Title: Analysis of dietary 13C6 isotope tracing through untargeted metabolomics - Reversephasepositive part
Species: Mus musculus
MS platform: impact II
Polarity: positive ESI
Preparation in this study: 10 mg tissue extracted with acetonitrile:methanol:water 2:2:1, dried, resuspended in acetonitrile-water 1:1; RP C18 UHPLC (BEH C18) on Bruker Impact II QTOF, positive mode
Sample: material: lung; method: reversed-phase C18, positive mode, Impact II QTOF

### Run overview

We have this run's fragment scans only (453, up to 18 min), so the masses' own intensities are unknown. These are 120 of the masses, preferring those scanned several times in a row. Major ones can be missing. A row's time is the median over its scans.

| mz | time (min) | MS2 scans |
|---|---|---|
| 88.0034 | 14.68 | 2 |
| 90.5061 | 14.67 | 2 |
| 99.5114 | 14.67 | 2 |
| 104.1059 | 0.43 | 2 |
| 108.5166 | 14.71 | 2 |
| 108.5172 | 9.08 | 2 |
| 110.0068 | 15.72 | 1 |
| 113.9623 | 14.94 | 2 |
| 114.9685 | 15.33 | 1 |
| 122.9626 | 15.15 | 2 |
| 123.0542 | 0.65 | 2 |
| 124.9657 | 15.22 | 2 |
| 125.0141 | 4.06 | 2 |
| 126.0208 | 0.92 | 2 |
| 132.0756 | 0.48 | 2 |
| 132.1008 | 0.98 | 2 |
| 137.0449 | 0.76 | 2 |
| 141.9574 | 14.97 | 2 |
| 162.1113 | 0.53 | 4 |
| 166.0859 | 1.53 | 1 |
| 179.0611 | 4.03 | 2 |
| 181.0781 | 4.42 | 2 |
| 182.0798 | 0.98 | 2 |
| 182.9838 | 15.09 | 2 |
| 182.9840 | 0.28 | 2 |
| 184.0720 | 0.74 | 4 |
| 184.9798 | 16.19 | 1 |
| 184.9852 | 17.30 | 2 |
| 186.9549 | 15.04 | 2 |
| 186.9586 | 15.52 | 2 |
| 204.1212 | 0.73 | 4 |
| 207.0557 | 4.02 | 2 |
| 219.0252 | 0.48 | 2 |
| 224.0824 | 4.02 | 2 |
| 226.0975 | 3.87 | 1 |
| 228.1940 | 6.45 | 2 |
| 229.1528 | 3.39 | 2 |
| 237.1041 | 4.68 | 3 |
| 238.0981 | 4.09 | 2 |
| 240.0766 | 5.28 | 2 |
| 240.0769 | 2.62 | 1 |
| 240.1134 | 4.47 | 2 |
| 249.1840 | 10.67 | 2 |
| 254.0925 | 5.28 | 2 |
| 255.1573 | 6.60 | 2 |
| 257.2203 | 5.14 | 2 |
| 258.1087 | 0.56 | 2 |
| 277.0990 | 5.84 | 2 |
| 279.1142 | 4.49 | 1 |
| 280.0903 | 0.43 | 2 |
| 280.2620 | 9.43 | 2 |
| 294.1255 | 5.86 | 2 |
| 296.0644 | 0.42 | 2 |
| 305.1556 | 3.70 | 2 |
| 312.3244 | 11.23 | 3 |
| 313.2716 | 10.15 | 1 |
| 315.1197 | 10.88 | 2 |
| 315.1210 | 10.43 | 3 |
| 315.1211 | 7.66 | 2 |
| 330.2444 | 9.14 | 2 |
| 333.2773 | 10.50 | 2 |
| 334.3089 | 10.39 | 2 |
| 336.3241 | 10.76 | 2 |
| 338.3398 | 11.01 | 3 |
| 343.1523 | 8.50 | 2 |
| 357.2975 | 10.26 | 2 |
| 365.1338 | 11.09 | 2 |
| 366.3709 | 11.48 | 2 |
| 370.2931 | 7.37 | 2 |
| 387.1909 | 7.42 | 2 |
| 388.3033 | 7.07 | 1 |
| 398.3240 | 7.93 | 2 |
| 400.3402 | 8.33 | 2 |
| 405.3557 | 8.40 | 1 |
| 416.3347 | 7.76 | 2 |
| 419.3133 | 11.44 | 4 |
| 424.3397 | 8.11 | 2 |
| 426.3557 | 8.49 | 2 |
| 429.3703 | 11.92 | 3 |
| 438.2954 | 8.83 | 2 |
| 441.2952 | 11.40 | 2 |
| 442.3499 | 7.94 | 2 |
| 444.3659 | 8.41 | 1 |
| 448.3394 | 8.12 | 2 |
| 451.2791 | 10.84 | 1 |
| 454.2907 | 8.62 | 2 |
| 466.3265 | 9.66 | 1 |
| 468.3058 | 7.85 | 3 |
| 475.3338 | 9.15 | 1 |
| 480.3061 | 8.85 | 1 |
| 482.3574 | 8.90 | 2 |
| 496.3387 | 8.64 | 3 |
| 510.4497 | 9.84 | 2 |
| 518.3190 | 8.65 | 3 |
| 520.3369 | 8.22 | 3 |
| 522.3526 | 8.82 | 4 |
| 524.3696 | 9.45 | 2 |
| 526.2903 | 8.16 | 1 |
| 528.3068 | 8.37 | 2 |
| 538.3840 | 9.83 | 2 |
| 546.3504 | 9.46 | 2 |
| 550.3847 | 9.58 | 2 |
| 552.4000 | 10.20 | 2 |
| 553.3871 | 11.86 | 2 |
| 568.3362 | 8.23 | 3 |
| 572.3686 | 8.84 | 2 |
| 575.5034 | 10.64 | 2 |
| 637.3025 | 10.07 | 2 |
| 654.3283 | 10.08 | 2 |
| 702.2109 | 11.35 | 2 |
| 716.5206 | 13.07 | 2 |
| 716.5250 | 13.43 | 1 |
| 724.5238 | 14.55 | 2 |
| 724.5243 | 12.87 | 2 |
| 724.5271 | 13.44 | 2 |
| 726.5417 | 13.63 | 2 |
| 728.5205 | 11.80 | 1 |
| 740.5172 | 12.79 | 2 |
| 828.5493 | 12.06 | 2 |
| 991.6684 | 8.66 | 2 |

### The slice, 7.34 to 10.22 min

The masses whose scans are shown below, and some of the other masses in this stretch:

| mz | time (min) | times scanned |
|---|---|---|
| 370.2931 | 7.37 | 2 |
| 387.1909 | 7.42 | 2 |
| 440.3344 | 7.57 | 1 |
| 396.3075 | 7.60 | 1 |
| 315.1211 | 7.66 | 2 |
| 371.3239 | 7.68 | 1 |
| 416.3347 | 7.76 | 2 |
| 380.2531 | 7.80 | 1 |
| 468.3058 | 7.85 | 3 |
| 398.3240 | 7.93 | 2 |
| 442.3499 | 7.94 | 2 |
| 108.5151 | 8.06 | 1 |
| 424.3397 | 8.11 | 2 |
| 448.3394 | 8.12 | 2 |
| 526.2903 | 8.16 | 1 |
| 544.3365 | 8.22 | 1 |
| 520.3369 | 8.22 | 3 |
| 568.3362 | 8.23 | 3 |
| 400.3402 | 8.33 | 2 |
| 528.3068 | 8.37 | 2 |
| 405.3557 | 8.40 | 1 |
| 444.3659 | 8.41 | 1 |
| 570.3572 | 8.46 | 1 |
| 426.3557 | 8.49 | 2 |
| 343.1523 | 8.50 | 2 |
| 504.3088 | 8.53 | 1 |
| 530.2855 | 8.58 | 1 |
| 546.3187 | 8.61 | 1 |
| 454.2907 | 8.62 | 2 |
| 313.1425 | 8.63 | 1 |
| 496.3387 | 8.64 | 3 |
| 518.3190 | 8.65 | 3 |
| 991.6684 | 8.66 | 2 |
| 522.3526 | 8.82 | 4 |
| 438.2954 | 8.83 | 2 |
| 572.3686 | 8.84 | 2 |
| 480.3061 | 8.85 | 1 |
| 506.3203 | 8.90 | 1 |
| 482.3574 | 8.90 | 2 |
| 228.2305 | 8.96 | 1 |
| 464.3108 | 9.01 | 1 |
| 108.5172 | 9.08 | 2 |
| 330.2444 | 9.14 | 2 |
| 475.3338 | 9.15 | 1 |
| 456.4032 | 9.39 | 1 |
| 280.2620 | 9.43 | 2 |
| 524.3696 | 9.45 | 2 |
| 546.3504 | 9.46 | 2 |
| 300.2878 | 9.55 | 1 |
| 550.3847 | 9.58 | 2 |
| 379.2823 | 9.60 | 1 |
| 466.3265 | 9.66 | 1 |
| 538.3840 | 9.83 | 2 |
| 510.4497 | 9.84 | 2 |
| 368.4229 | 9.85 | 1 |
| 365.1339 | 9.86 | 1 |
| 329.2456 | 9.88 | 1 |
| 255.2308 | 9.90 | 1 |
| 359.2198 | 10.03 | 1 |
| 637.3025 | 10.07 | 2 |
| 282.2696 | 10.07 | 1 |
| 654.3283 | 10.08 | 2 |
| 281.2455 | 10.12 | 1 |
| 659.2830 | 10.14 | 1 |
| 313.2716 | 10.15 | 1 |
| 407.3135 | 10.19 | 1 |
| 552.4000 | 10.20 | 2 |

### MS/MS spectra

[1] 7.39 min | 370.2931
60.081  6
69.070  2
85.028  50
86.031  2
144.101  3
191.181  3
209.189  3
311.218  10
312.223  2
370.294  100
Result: [M+H]+ of CAR 14:1, C21H39NO4 (rule-based lipid annotation).
Assigned peaks:
60.081 C3H10N+
85.028 C4H5O2+
144.101 C7H14NO2+
209.189 C14H25O+
311.218 C18H31O4+ (loss of C3H9N)
370.294 precursor

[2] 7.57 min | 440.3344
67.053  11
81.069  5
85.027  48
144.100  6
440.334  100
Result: Composition C25H46NO5+; not identified further. (p = 0.95).
Assigned peaks:
67.053 C5H7+
81.069 C6H9+
85.027 C4H5O2+
440.334 precursor

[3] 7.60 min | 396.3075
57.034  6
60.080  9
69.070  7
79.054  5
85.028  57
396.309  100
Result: Composition C23H42NO4+; not identified further. (p = 1.00). Class: Fatty Acyls.
Assigned peaks:
57.034 C3H5O+
60.080 C3H10N+
69.070 C5H9+
79.054 C6H7+
85.028 C4H5O2+
396.309 precursor

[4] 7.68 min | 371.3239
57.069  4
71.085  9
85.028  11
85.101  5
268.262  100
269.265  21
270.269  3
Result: Composition C21H43N2O3+; not identified further. (p = 1.00). Class: Carboxylic acids and derivatives.
Assigned peaks:
71.085 C5H11+
85.028 C4H5O2+
85.101 C6H13+
268.262 C17H34NO+

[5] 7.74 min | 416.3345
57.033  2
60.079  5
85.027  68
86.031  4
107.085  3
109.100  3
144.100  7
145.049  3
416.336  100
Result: [M+H]+ of CAR 16:0;O, C23H45NO5 (rule-based lipid annotation).
Assigned peaks:
85.027 C4H5O2+
107.085 C8H11+
145.049 C6H9O4+
416.336 precursor

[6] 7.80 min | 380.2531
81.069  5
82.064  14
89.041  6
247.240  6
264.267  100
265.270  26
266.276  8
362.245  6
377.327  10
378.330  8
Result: Small ions: 82.064 C5H8N+, 81.069 C6H9+. Candidate ion formulas, none certain: C20H34N3O4+, score 0.12. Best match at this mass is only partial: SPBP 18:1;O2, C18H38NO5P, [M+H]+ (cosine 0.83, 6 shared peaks).

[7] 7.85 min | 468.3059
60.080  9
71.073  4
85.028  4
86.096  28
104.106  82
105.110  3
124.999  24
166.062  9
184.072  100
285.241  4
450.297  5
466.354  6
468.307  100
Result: lysophosphatidylcholine; LPC 14:0; C22H46NO7P; [M+H]+.
Assigned peaks:
60.080 C3H10N+
86.096 C5H12N+
104.106 C5H14NO+
124.999 C2H6O4P+
166.062 C5H13NO3P+
184.072 C5H15NO4P+
450.297 C22H45NO6P+ (loss of H2O)
468.307 precursor

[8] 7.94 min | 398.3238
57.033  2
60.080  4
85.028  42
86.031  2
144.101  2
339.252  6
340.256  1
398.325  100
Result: Fragments are those of a acylcarnitine. Mass fits CAR 16:1, C23H43NO4, as [M+H]+.
Assigned peaks:
57.033 C3H5O+
60.080 C3H10N+
85.028 C4H5O2+
144.101 C7H14NO2+
339.252 C20H35O4+ (loss of C3H9N)
398.325 precursor

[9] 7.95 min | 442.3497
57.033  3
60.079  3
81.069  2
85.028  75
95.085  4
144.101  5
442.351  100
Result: Lipid: CAR 18:1;O (C25H47NO5, [M+H]+).
Assigned peaks:
57.033 C3H5O+
85.028 C4H5O2+
95.085 C7H11+
144.101 C7H14NO2+
442.351 precursor

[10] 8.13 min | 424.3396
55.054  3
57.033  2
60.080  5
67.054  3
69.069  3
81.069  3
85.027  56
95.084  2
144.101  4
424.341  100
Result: Composition C25H46NO4+; not identified further. (p = 1.00). Class: Fatty Acyls.
Assigned peaks:
55.054 C4H7+
57.033 C3H5O+
60.080 C3H10N+
67.054 C5H7+
69.069 C5H9+
81.069 C6H9+
85.027 C4H5O2+
144.101 C7H14NO2+
424.341 precursor

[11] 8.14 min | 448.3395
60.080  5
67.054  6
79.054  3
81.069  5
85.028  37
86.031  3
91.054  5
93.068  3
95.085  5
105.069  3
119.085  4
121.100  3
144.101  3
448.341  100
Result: [M+H]+ of CAR 20:4, C27H45NO4; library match, given at the level the spectrum supports. (acylcarnitine).
Assigned peaks:
60.080 C3H10N+
67.054 C5H7+
79.054 C6H7+
81.069 C6H9+
85.028 C4H5O2+
91.054 C7H7+
93.068 C7H9+
95.085 C7H11+
105.069 C8H9+
119.085 C9H11+
121.100 C9H13+
144.101 C7H14NO2+
448.341 precursor

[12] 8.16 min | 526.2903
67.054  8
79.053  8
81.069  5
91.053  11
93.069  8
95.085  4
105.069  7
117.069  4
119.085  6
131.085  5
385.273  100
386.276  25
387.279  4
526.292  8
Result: Fragments are those of a lysophosphatidylethanolamine. Mass fits LPE 22:6, C27H44NO7P, as [M+H]+.
Assigned peaks:
67.054 C5H7+
79.053 C6H7+
81.069 C6H9+
91.053 C7H7+
93.069 C7H9+
95.085 C7H11+
105.069 C8H9+
117.069 C9H9+
119.085 C9H11+
131.085 C10H11+
385.273 C25H37O3+
526.292 precursor

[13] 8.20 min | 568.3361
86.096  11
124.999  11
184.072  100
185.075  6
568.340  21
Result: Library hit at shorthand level: LPC 22:6 | C30H50NO7P | [M+H]+. (lysophosphatidylcholine).
Assigned peaks:
86.096 C5H12N+
124.999 C2H6O4P+
184.072 C5H15NO4P+
568.340 precursor

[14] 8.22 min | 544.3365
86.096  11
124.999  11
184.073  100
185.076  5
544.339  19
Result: lysophosphatidylcholine; LPC 20:4; C28H50NO7P; [M+H]+.
Assigned peaks:
86.096 C5H12N+
124.999 C2H6O4P+
184.073 C5H15NO4P+
544.339 precursor

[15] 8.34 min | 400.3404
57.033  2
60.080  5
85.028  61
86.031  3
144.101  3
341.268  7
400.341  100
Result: Composition C23H46NO4+; not identified further. (p = 1.00). Class: Fatty Acyls.
Assigned peaks:
60.080 C3H10N+
85.028 C4H5O2+
144.101 C7H14NO2+
341.268 C20H37O4+ (loss of C3H9N)
400.341 precursor

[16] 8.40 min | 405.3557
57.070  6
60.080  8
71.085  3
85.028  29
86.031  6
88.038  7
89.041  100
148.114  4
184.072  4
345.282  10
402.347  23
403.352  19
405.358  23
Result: Small ions: 85.028 C4H5O2+, 60.080 C3H10N+, 57.070 C4H9+. No confident formula. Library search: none.

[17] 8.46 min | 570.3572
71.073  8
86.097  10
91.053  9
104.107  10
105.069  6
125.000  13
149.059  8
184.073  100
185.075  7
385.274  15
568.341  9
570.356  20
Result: Small ions: 105.069 C8H9+, 104.107 C5H14NO+, 91.053 C7H7+. No confident formula. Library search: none.

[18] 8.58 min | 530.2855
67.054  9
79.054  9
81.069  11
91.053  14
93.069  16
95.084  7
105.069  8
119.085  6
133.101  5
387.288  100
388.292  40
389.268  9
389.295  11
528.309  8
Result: Tentative composition C26H45NO8P+. (p = 0.87). Class: Glycerophospholipids.
Assigned peaks:
67.054 C5H7+
79.054 C6H7+
81.069 C6H9+
91.053 C7H7+
93.069 C7H9+
95.084 C7H11+
105.069 C8H9+
119.085 C9H11+
133.101 C10H13+
387.288 C25H39O3+
389.268 C24H37O4+

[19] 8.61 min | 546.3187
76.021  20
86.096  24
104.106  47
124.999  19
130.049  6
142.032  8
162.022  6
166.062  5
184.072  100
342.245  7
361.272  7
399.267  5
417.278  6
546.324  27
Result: Small ions: 130.049 C5H8NO3+, 104.106 C5H14NO+, 86.096 C5H12N+. No confident formula. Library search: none.

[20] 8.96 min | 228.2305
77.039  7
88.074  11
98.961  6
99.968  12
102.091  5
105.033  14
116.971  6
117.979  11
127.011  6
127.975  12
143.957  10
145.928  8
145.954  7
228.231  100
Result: Tentative composition C14H30NO+. This spectrum alone may not be enough to confirm it.

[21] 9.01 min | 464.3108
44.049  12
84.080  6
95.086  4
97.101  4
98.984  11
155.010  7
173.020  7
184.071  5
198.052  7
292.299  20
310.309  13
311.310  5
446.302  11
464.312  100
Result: Likely the lipid LPE O-18:2 (C23H46NO6P, [M+H]+). (p = 0.75).
Assigned peaks:
44.049 C2H6N+
84.080 C5H10N+
95.086 C7H11+
97.101 C7H13+
98.984 H4O4P+
155.010 C3H8O5P+
173.020 C3H10O6P+
198.052 C5H13NO5P+
292.299 C20H38N+
310.309 C20H40NO+
446.302 C23H45NO5P+ (loss of H2O)
464.312 precursor

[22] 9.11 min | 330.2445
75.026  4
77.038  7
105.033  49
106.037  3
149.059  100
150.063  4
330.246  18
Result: Tentative composition C18H36NO2S+.

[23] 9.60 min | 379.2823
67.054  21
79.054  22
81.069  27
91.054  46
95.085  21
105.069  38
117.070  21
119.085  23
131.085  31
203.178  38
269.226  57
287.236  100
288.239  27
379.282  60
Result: Likely formula C23H38O4 ([M+H]+, ion C23H39O4+). (p = 0.97). Class: Glycerolipids.
Assigned peaks:
67.054 C5H7+
79.054 C6H7+
81.069 C6H9+
91.054 C7H7+
95.085 C7H11+
105.069 C8H9+
117.070 C9H9+
119.085 C9H11+
131.085 C10H11+
203.178 C15H23+
269.226 C20H29+
287.236 C20H31O+ (loss of C3H8O3)
379.282 precursor

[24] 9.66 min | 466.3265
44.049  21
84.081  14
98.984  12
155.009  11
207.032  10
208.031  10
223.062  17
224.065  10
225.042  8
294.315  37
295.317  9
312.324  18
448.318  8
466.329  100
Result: Likely formula C23H48NO6P ([M+H]+, ion C23H49NO6P+). (p = 0.76). Class: Glycerophospholipids.
Assigned peaks:
44.049 C2H6N+
84.081 C5H10N+
98.984 H4O4P+
155.009 C3H8O5P+
294.315 C20H40N+
312.324 C20H42NO+
448.318 C23H47NO5P+ (loss of H2O)
466.329 precursor

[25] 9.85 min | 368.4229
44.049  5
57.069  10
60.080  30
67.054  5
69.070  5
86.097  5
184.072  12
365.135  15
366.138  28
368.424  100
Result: Small ions: 86.097 C5H12N+, 69.070 C5H9+, 67.054 C5H7+, 60.080 C3H10N+, 57.069 C4H9+, 44.049 C2H6N+. No confident formula. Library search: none.

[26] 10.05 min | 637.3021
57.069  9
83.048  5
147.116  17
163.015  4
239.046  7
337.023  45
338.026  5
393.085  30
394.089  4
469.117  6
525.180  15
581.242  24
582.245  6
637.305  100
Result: Tentative composition C33H51O8P2+. (p = 0.58).
Assigned peaks:
57.069 C4H9+
83.048 C5H7O+
147.116 C11H15+
163.015 C5H8O4P+
239.046 C11H12O4P+
393.085 C15H23O8P2+
469.117 C21H27O8P2+
525.180 C25H35O8P2+
581.242 C29H43O8P2+ (loss of C4H8)
637.305 precursor

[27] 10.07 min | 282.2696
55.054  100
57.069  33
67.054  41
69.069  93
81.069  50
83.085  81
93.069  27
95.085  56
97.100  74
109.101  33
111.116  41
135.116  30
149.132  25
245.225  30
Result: Small ions: 81.069 C6H9+, 69.069 C5H9+, 67.054 C5H7+, 57.069 C4H9+, 55.054 C4H7+. No confident formula. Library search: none.

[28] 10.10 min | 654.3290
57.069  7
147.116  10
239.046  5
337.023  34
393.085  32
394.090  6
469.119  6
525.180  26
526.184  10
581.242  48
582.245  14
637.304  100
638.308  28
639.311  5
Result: Tentatively CC(C)(C)c1ccc(OP2(=O)OCC3(CO2)COP(=O)(Oc2ccc(C(C)(C)C)cc2C(C)(C)C)OC3)c(C(C)(C)C)c1 (C33H50O8P2, [M+NH4]+). This scan alone may not settle the call. (p = 0.60).
Possible structures for C33H50O8P2 [M+NH4]+ (probability):
CC(C)(C)c1ccc(OP2(=O)OCC3(CO2)COP(=O)(Oc2ccc(C(C)(C)C)cc2C(C)(C)C)OC3)c(C(C)(C)C)c1, p=0.60
other, p=0.40
Assigned peaks:
57.069 C4H9+
147.116 C11H15+
239.046 C11H12O4P+
393.085 C15H23O8P2+
525.180 C25H35O8P2+
581.242 C29H43O8P2+ (loss of C4H11N)
637.304 C33H51O8P2+ (loss of NH3)

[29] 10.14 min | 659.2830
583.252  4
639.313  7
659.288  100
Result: Comes out with scan 28, and together they fit one molecule, C33H50O8P2, as [M+NH4]+ there and [M+Na]+ here. The ion is then C33H50NaO8P2+.

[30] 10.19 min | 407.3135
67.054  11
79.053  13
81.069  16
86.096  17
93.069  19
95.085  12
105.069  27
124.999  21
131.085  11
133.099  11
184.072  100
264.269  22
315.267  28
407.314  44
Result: Small ions: 131.085 C10H11+, 105.069 C8H9+, 95.085 C7H11+, 93.069 C7H9+, 86.096 C5H12N+, 81.069 C6H9+, 79.053 C6H7+, 67.054 C5H7+. No confident formula. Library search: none.

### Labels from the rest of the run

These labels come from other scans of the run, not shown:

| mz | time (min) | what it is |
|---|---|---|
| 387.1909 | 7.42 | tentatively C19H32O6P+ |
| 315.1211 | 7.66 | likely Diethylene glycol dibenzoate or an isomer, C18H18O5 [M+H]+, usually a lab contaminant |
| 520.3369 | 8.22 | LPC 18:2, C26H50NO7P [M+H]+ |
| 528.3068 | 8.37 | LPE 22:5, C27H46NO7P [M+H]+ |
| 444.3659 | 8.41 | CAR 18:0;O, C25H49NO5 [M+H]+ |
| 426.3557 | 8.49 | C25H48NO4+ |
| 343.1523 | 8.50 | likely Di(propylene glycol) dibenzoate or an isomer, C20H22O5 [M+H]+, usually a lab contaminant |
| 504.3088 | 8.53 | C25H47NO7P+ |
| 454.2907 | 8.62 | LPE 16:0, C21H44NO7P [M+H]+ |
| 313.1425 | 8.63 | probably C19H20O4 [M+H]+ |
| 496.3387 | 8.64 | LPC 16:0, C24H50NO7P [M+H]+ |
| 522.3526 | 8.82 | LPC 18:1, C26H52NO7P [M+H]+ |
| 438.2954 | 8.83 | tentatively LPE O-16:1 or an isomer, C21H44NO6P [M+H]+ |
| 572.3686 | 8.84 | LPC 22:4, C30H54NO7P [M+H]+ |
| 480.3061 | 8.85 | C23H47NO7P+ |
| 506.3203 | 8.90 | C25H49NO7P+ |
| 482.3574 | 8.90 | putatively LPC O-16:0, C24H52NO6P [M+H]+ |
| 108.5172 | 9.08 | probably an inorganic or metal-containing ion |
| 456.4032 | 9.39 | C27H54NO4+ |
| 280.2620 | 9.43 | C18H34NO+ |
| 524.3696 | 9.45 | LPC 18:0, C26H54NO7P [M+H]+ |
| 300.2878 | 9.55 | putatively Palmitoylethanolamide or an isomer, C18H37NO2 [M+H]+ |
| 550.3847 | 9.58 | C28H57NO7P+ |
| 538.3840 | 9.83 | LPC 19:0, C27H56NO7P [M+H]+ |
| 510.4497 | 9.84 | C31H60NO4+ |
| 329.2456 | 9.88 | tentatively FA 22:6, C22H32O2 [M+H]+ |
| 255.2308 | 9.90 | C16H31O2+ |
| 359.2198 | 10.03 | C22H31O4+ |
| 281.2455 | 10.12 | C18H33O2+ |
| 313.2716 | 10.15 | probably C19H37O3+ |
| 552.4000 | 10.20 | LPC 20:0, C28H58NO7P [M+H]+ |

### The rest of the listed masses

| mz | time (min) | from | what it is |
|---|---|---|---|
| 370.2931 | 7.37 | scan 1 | CAR 14:1, C21H39NO4 [M+H]+ |
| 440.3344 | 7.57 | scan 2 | C25H46NO5+ |
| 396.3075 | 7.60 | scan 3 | C23H42NO4+ |
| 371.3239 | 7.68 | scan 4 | C21H43N2O3+ |
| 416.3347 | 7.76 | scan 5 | CAR 16:0;O, C23H45NO5 [M+H]+ |
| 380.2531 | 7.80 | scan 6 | unlabelled |
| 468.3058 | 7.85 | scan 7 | LPC 14:0, C22H46NO7P [M+H]+ |
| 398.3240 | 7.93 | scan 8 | CAR 16:1, C23H43NO4 [M+H]+ |
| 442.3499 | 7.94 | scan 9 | CAR 18:1;O, C25H47NO5 [M+H]+ |
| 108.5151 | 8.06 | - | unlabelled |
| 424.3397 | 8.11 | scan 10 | C25H46NO4+ |
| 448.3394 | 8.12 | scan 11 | putatively CAR 20:4, C27H45NO4 [M+H]+ |
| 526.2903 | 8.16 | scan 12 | LPE 22:6, C27H44NO7P [M+H]+ |
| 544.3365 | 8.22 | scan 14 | LPC 20:4, C28H50NO7P [M+H]+ |
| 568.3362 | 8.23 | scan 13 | putatively LPC 22:6, C30H50NO7P [M+H]+ |
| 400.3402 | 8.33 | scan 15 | C23H46NO4+ |
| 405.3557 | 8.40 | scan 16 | unlabelled |
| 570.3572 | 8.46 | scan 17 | unlabelled |
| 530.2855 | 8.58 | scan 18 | tentatively C26H45NO8P+ |
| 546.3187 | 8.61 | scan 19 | unlabelled |
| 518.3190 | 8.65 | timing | probably [M+Na]+ of the molecule that gives 496.3387 (LPC 16:0) |
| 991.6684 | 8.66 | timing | probably [2M+H]+ of the molecule that gives 496.3387 (LPC 16:0) |
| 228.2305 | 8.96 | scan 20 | tentatively C14H30NO+ |
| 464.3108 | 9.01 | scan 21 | likely LPE O-18:2, C23H46NO6P [M+H]+ |
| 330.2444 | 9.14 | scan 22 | tentatively C18H36NO2S+ |
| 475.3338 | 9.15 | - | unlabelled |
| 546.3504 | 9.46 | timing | probably [M+Na]+ of the molecule that gives 524.3696 (LPC 18:0) |
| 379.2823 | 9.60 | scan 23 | probably C23H38O4 [M+H]+ |
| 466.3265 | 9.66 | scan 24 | probably C23H48NO6P [M+H]+ |
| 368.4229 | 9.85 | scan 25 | unlabelled |
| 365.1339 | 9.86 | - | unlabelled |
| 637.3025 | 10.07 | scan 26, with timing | probably [M+H]+ of the molecule that gives 654.3283 (C33H50O8P2), usually a lab contaminant |
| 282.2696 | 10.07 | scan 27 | unlabelled |
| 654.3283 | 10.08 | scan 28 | tentatively CC(C)(C)c1ccc(OP2(=O)OCC3(CO2)COP(=O)(Oc2ccc(C(C)(C)C)cc2C(C)(C)C)OC3)c(C(C)(C)C)c1, C33H50O8P2 [M+NH4]+, usually a lab contaminant |
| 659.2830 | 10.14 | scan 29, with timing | probably [M+Na]+ of the molecule that gives 654.3283 (C33H50O8P2), usually a lab contaminant |
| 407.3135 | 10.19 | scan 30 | unlabelled |

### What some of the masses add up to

- At 8.64 min, 3 masses probably come from one molecule, LPC 16:0 (C24H50NO7P): 496.3387 [M+H]+, 518.3190 [M+Na]+ and 991.6684 [2M+H]+.
- At 9.45 min, 2 masses probably come from one molecule, LPC 18:0 (C26H54NO7P): 524.3696 [M+H]+ and 546.3504 [M+Na]+.
- At 10.08 min, 3 masses probably come from one molecule, tentatively CC(C)(C)c1ccc(OP2(=O)OCC3(CO2)COP(=O)(Oc2ccc(C(C)(C)C)cc2C(C)(C)C)OC3)c(C(C)(C)C)c1 (C33H50O8P2), usually a lab contaminant: 654.3283 [M+NH4]+, 637.3025 [M+H]+ and 659.2830 [M+Na]+.